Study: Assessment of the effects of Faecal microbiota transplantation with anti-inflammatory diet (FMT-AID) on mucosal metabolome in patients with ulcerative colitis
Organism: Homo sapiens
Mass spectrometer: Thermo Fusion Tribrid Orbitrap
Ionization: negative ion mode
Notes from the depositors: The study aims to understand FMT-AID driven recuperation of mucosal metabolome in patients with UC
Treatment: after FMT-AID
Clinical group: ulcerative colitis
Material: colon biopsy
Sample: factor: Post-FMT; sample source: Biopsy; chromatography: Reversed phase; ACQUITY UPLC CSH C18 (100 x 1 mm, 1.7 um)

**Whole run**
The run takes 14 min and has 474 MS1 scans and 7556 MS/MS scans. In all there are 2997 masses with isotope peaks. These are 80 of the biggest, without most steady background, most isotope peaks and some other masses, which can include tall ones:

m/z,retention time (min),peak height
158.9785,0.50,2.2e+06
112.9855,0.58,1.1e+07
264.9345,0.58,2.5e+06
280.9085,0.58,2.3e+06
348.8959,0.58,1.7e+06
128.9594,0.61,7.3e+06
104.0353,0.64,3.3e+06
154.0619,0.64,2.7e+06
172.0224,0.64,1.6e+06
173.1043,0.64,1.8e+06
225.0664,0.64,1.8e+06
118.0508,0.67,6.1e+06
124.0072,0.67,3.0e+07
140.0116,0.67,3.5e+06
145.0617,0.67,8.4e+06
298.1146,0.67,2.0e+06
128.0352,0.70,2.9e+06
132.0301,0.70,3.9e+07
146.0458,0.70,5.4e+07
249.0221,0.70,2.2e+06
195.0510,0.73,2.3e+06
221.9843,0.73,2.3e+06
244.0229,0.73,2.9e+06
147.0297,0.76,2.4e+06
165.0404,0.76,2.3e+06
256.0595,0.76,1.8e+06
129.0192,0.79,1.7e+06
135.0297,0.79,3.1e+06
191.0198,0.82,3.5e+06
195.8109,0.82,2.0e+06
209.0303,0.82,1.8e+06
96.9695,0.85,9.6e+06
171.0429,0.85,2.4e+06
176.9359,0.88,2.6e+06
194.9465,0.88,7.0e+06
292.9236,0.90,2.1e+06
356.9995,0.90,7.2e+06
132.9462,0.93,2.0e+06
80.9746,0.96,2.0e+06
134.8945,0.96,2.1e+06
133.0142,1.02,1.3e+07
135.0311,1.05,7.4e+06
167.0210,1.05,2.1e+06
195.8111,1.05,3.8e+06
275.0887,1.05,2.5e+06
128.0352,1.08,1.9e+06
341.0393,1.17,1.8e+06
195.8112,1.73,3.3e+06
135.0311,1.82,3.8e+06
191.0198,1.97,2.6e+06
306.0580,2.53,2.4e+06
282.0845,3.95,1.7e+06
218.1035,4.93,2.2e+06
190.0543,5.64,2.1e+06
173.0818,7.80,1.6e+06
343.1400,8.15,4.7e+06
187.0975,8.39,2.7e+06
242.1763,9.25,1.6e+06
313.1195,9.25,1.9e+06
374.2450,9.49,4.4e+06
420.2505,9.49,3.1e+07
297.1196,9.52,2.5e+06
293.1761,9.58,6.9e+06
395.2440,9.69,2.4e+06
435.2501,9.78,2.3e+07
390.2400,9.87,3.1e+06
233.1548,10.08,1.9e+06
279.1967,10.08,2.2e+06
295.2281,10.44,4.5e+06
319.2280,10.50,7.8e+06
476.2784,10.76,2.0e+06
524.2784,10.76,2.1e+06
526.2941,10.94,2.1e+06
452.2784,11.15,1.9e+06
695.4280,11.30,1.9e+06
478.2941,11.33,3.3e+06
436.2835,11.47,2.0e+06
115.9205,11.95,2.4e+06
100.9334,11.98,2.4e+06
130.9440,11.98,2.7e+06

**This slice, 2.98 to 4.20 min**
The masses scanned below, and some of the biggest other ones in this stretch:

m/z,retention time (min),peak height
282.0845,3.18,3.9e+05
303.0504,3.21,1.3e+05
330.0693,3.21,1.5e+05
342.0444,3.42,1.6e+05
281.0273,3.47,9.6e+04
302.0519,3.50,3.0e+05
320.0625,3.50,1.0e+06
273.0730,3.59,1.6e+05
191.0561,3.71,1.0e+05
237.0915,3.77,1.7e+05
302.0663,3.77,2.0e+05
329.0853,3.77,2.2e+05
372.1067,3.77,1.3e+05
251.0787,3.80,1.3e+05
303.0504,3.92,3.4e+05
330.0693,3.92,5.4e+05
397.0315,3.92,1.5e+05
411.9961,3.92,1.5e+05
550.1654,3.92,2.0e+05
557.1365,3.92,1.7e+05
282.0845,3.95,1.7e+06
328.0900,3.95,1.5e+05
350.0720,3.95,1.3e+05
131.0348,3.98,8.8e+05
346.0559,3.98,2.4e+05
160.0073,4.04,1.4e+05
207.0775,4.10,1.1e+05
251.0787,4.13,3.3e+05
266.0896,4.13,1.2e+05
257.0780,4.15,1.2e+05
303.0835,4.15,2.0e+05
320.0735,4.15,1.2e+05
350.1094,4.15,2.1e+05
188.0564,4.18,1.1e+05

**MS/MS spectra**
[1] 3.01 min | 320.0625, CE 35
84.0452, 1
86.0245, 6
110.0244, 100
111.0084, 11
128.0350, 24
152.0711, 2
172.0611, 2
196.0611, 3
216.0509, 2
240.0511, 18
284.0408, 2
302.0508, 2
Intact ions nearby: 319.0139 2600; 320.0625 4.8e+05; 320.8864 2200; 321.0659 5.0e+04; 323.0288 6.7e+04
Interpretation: C11H14NO10-; most likely C11H15NO10 as [M-H]-. No structure assigned. Class: Carboxylic acids and derivatives.
Annotated peaks:
m/z 86.0245 C3H4NO2-
m/z 110.0244 C5H4NO2-
m/z 111.0084 C5H3O3-
m/z 128.0350 C5H6NO3-
m/z 240.0511 C10H10NO6- loss of CH4O4
Structure candidates for C11H15NO10 [M-H]-, most likely first:
0.47 O=C(O)CCC(NC(=O)CC(O)(CC(=O)O)C(=O)O)C(=O)O
0.30 O=C(O)CCC(NC(=O)C(O)(CC(=O)O)CC(=O)O)C(=O)O
0.23 something else

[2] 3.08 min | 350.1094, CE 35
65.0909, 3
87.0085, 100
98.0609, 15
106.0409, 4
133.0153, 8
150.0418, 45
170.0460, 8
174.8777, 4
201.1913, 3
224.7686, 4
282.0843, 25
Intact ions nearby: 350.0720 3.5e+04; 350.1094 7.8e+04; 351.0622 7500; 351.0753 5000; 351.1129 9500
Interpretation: C13H20NO10-; most likely C13H21NO10 as [M-H]-. No structure assigned. Class: Organooxygen compounds. This scan alone may not settle the call.
Annotated peaks:
m/z 87.0085 C3H3O3-
m/z 98.0609 C5H8NO-
m/z 170.0460 C7H8NO4-
Structure candidates for C13H21NO10 [M-H]-, most likely first:
0.44 N-Acetyl-9-O-acetylneuraminic acid, CC(=O)NC1C(O)CC(O)(C(=O)O)OC1C(O)C(O)COC(C)=O
0.13 7-O-Acetyl-N-acetylneuraminic acid, CC(=O)NC1C(O)CC(O)(C(=O)O)OC1C(OC(C)=O)C(O)CO
0.05 CC(=O)NC1C(O)CC(O)(C(=O)O)OC1C(O)C(CO)OC(C)=O
0.04 CC(=O)NC1C(OC(C)=O)CC(O)(C(=O)O)OC1C(O)C(O)CO
0.34 something else

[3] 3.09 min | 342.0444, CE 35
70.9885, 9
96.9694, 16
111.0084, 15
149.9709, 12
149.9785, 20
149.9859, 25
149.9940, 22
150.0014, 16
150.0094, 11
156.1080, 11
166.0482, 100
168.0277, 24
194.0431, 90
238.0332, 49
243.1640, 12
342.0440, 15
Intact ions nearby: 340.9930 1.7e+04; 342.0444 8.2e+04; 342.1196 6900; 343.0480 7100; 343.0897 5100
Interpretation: Comes out with scan 1, and the two masses fit one molecule, C11H15NO10, as [M-H]- there and [M+Na-2H]- here. So this ion is probably C11H13NNaO10-.
Annotated peaks:
m/z 111.0084 C5H3O3-
m/z 149.9940 C5H3NaO4-•
m/z 150.0014 CH5NNaO6-
m/z 166.0482 C6H9NNaO3-
m/z 168.0277 C5H7NNaO4-
m/z 194.0431 C7H9NNaO4-
m/z 238.0332 C8H9NNaO6-
m/z 342.0440 C11H13NNaO10- (precursor)

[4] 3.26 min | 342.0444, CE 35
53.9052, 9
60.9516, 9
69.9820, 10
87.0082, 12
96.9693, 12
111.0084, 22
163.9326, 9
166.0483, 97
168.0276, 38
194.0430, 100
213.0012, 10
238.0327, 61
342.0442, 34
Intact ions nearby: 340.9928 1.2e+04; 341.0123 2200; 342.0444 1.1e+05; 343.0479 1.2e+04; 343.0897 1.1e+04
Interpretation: This mass peaks at the same time as that of scan 1, and the two masses fit one molecule, C11H15NO10, as [M-H]- there and [M+Na-2H]- here. So this ion is probably C11H13NNaO10-.
Annotated peaks:
m/z 87.0082 C3H3O3-
m/z 111.0084 C5H3O3-
m/z 166.0483 C6H9NNaO3-
m/z 168.0276 C5H7NNaO4-
m/z 194.0430 C7H9NNaO4-
m/z 213.0012 C6H6NaO7-
m/z 238.0327 C8H9NNaO6-
m/z 342.0442 C11H13NNaO10- (precursor)

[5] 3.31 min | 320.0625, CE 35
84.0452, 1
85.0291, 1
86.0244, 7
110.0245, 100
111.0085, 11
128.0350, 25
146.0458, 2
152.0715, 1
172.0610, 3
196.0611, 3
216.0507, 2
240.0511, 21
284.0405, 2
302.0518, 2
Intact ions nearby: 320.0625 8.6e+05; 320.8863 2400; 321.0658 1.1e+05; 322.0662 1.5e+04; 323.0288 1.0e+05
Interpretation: C11H14NO10-; most likely C11H15NO10 as [M-H]-. No structure assigned. Class: Carboxylic acids and derivatives.
Annotated peaks:
m/z 86.0244 C3H4NO2-
m/z 110.0245 C5H4NO2-
m/z 111.0085 C5H3O3-
m/z 128.0350 C5H6NO3-
m/z 240.0511 C10H10NO6- loss of CH4O4
Structure candidates for C11H15NO10 [M-H]-, most likely first:
0.47 O=C(O)CCC(NC(=O)CC(O)(CC(=O)O)C(=O)O)C(=O)O
0.30 O=C(O)CCC(NC(=O)C(O)(CC(=O)O)CC(=O)O)C(=O)O
0.23 something else

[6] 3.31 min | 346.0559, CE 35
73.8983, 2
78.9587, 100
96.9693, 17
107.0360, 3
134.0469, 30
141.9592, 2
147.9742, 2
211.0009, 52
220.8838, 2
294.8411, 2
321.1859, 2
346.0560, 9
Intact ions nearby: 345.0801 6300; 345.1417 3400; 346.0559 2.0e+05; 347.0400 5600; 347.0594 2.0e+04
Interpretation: Composition C10H13N5O7P-; not identified further. Class: Purine nucleotides.
Annotated peaks:
m/z 78.9587 O3P-
m/z 96.9693 H2O4P-
m/z 134.0469 C5H4N5-
m/z 211.0009 C5H8O7P-
m/z 346.0560 C10H13N5O7P- (precursor)

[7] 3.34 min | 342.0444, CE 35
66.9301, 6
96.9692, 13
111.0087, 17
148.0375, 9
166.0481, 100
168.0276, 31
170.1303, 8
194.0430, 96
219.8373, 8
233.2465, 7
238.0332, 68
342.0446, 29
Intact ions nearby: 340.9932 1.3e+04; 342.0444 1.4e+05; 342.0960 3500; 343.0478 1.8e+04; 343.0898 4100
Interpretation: This mass peaks at the same time as that of scan 1, and the two masses fit one molecule, C11H15NO10, as [M-H]- there and [M+Na-2H]- here. The ion is then C11H13NNaO10-.
Annotated peaks:
m/z 111.0087 C5H3O3-
m/z 148.0375 C6H7NNaO2-
m/z 166.0481 C6H9NNaO3-
m/z 168.0276 C5H7NNaO4-
m/z 194.0430 C7H9NNaO4-
m/z 238.0332 C8H9NNaO6-
m/z 342.0446 C11H13NNaO10- (precursor)

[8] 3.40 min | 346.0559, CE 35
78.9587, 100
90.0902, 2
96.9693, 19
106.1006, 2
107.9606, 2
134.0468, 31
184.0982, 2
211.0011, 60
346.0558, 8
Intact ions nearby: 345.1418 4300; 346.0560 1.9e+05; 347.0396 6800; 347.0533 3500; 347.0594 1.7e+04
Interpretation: Composition C10H13N5O7P-; not identified further. Class: Purine nucleotides.
Annotated peaks:
m/z 78.9587 O3P-
m/z 96.9693 H2O4P-
m/z 134.0468 C5H4N5-
m/z 211.0011 C5H8O7P-
m/z 346.0558 C10H13N5O7P- (precursor)

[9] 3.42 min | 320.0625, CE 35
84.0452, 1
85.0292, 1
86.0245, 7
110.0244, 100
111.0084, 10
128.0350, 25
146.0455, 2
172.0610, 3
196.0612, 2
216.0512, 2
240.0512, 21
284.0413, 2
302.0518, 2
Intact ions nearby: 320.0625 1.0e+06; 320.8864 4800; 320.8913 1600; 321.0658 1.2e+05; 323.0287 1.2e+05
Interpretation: C11H14NO10-; most likely C11H15NO10 as [M-H]-. No structure assigned. Class: Carboxylic acids and derivatives.
Annotated peaks:
m/z 86.0245 C3H4NO2-
m/z 110.0244 C5H4NO2-
m/z 111.0084 C5H3O3-
m/z 128.0350 C5H6NO3-
m/z 240.0512 C10H10NO6- loss of CH4O4
Structure candidates for C11H15NO10 [M-H]-, most likely first:
0.47 O=C(O)CCC(NC(=O)CC(O)(CC(=O)O)C(=O)O)C(=O)O
0.30 O=C(O)CCC(NC(=O)C(O)(CC(=O)O)CC(=O)O)C(=O)O
0.23 something else

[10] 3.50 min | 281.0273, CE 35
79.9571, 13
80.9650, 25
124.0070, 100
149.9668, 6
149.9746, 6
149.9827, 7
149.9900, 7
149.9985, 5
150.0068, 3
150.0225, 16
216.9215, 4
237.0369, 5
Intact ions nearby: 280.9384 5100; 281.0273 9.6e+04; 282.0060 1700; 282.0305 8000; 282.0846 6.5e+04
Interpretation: C8H13N2O5S2-; most likely C8H14N2O5S2 as [M-H]-. No structure assigned. Class: Carboxylic acids and derivatives.
Annotated peaks:
m/z 80.9650 HO3S-
m/z 124.0070 C2H6NO3S-
m/z 150.0225 C4H8NO3S-
m/z 237.0369 C7H13N2O3S2- loss of CO2

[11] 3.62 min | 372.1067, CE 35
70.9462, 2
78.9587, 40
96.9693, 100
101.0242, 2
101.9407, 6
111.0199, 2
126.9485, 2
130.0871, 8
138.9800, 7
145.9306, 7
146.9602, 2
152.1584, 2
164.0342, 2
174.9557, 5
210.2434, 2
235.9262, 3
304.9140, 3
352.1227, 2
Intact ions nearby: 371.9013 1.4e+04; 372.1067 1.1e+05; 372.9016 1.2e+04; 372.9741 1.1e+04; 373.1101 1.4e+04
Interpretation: C12H23NO10P-; most likely C12H24NO10P as [M-H]-. No structure assigned. Class: Carboxylic acids and derivatives.
Annotated peaks:
m/z 78.9587 O3P-
m/z 96.9693 H2O4P-
m/z 130.0871 C6H12NO2-
m/z 138.9800 C2H4O5P-

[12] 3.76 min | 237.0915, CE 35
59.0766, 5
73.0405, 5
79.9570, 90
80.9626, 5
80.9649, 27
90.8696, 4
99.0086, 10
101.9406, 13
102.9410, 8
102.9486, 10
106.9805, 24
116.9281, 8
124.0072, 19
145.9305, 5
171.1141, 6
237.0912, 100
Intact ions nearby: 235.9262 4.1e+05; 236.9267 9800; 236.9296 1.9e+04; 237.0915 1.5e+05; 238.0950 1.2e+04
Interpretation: C8H17N2O4S-; most likely C8H18N2O4S as [M-H]-. No structure assigned. Class: Carboxylic acids and derivatives.
Annotated peaks:
m/z 73.0405 C2H5N2O-
m/z 80.9649 HO3S-
m/z 99.0086 C4H3O3-
m/z 106.9805 C2H3O3S-
m/z 124.0072 C2H6NO3S-
m/z 171.1141 C8H15N2O2- loss of H2O2S
m/z 237.0912 C8H17N2O4S- (precursor)

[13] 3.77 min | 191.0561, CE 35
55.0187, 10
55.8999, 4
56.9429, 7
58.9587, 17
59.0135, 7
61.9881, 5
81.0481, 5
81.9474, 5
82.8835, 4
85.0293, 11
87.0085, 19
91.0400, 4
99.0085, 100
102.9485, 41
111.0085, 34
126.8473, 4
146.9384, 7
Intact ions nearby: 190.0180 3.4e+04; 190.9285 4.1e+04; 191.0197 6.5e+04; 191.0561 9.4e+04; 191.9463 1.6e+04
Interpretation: Composition C7H11O6-; not identified further.
Annotated peaks:
m/z 55.0187 C3H3O-
m/z 59.0135 C2H3O2-
m/z 85.0293 C4H5O2-
m/z 87.0085 C3H3O3-
m/z 91.0400 C3H7O3-
m/z 99.0085 C4H3O3- loss of C3H8O3
m/z 111.0085 C5H3O3-

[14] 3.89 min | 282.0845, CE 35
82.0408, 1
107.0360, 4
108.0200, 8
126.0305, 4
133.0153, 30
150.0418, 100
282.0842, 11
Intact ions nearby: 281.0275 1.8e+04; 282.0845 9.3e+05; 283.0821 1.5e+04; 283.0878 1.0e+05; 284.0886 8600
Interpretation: Guanosine, C10H13N5O5, [M-H]-, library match (level 2). SMILES N=c1nc(O)c2ncn(C3OC(CO)C(O)C3O)c2[nH]1 Stereochemistry is not determined. Class: Purine nucleosides.
Annotated peaks:
m/z 82.0408 C3H4N3-
m/z 107.0360 C4H3N4-
m/z 108.0200 C4H2N3O-
m/z 126.0305 C4H4N3O2-
m/z 150.0418 C5H4N5O- (piece *n1cnc2c(O)nc(=N)[nH]c21)
m/z 282.0842 C10H12N5O5- (precursor)

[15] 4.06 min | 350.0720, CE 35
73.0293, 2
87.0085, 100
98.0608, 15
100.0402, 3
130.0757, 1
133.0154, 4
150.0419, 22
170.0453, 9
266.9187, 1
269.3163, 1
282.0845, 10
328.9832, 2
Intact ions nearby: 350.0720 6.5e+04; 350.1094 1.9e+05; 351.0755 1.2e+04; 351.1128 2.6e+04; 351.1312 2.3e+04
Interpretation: Comes out with scan 14, and the two masses fit one molecule, C10H13N5O5, as [M-H]- there and [M-H+HCOONa]- here. So this ion is probably C11H13N5NaO7-.
Annotated peaks:
m/z 87.0085 C3H3O3-
m/z 98.0608 C5H8NO-
m/z 150.0419 C5H4N5O-
m/z 282.0845 C10H12N5O5- loss of CHNaO2

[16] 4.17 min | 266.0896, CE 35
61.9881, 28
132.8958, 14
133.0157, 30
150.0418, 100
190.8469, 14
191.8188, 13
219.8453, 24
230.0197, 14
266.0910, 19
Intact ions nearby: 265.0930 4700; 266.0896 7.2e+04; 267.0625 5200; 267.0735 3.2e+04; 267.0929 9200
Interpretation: Composition C10H12N5O4-; not identified further. Class: Purine nucleosides.
Annotated peaks:
m/z 150.0418 C5H4N5O-
m/z 266.0910 C10H12N5O4- (precursor)

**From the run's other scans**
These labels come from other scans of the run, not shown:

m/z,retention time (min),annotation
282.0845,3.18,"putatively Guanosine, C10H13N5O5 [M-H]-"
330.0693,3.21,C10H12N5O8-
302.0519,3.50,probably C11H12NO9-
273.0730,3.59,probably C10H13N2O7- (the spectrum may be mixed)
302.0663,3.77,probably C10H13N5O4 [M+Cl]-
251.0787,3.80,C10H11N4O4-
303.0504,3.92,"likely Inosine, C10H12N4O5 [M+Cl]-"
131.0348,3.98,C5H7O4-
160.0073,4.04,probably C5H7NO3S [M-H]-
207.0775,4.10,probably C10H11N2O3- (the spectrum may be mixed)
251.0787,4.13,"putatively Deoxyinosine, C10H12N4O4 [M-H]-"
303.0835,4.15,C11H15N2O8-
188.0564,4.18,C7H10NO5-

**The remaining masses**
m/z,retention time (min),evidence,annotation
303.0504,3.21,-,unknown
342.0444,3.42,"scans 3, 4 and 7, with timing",probably [M+Na-2H]- of the molecule that gives 320.0625 (C11H15NO10)
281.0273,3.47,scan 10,probably C8H14N2O5S2 [M-H]-
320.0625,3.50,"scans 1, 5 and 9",probably C11H15NO10 [M-H]-
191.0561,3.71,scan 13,C7H11O6-
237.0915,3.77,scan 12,probably C8H18N2O4S [M-H]-
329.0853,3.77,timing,probably [M+NO3]- of the molecule that gives 302.0663 (C10H13N5O4)
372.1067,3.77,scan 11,probably C12H24NO10P [M-H]-
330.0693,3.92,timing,probably [M+NO3]- of the molecule that gives 303.0504 (likely Inosine)
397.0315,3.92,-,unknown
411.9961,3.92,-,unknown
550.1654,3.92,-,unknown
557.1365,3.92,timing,probably [2M+Na-2H]- of the molecule that gives 303.0504 (likely Inosine)
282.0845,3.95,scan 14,"putatively Guanosine, C10H13N5O5 [M-H]-"
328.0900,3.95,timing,probably [M+HCOO]- of the molecule that gives 282.0845 (putatively Guanosine)
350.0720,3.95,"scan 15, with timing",probably [M-H+HCOONa]- of the molecule that gives 282.0845 (putatively Guanosine)
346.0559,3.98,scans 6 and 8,C10H13N5O7P-
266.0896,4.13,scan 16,C10H12N5O4-
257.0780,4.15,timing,probably [M-H]- of the molecule that gives 303.0835 (C10H14N2O6)
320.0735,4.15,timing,probably [M+NO3]- of the molecule that gives 303.0835 (C10H14N2O6)
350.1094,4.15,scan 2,probably C13H21NO10 [M-H]-

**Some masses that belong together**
- At 3.50 min, 2 masses probably come from one molecule, C11H15NO10: 320.0625 [M-H]- and 342.0444 [M+Na-2H]-.
- At 3.77 min, 2 masses probably come from one molecule, C10H13N5O4: 302.0663 [M+Cl]- and 329.0853 [M+NO3]-.
- At 3.92 min, 3 masses probably come from one molecule, likely Inosine (C10H12N4O5): 303.0504 [M+Cl]-, 330.0693 [M+NO3]- and 557.1365 [2M+Na-2H]-.
- At 3.95 min, 3 masses probably come from one molecule, putatively Guanosine (C10H13N5O5): 282.0845 [M-H]-, 328.0900 [M+HCOO]- and 350.0720 [M-H+HCOONa]-.
- At 4.15 min, 3 masses probably come from one molecule, C10H14N2O6: 303.0835 [M+HCOO]-, 257.0780 [M-H]- and 320.0735 [M+NO3]-.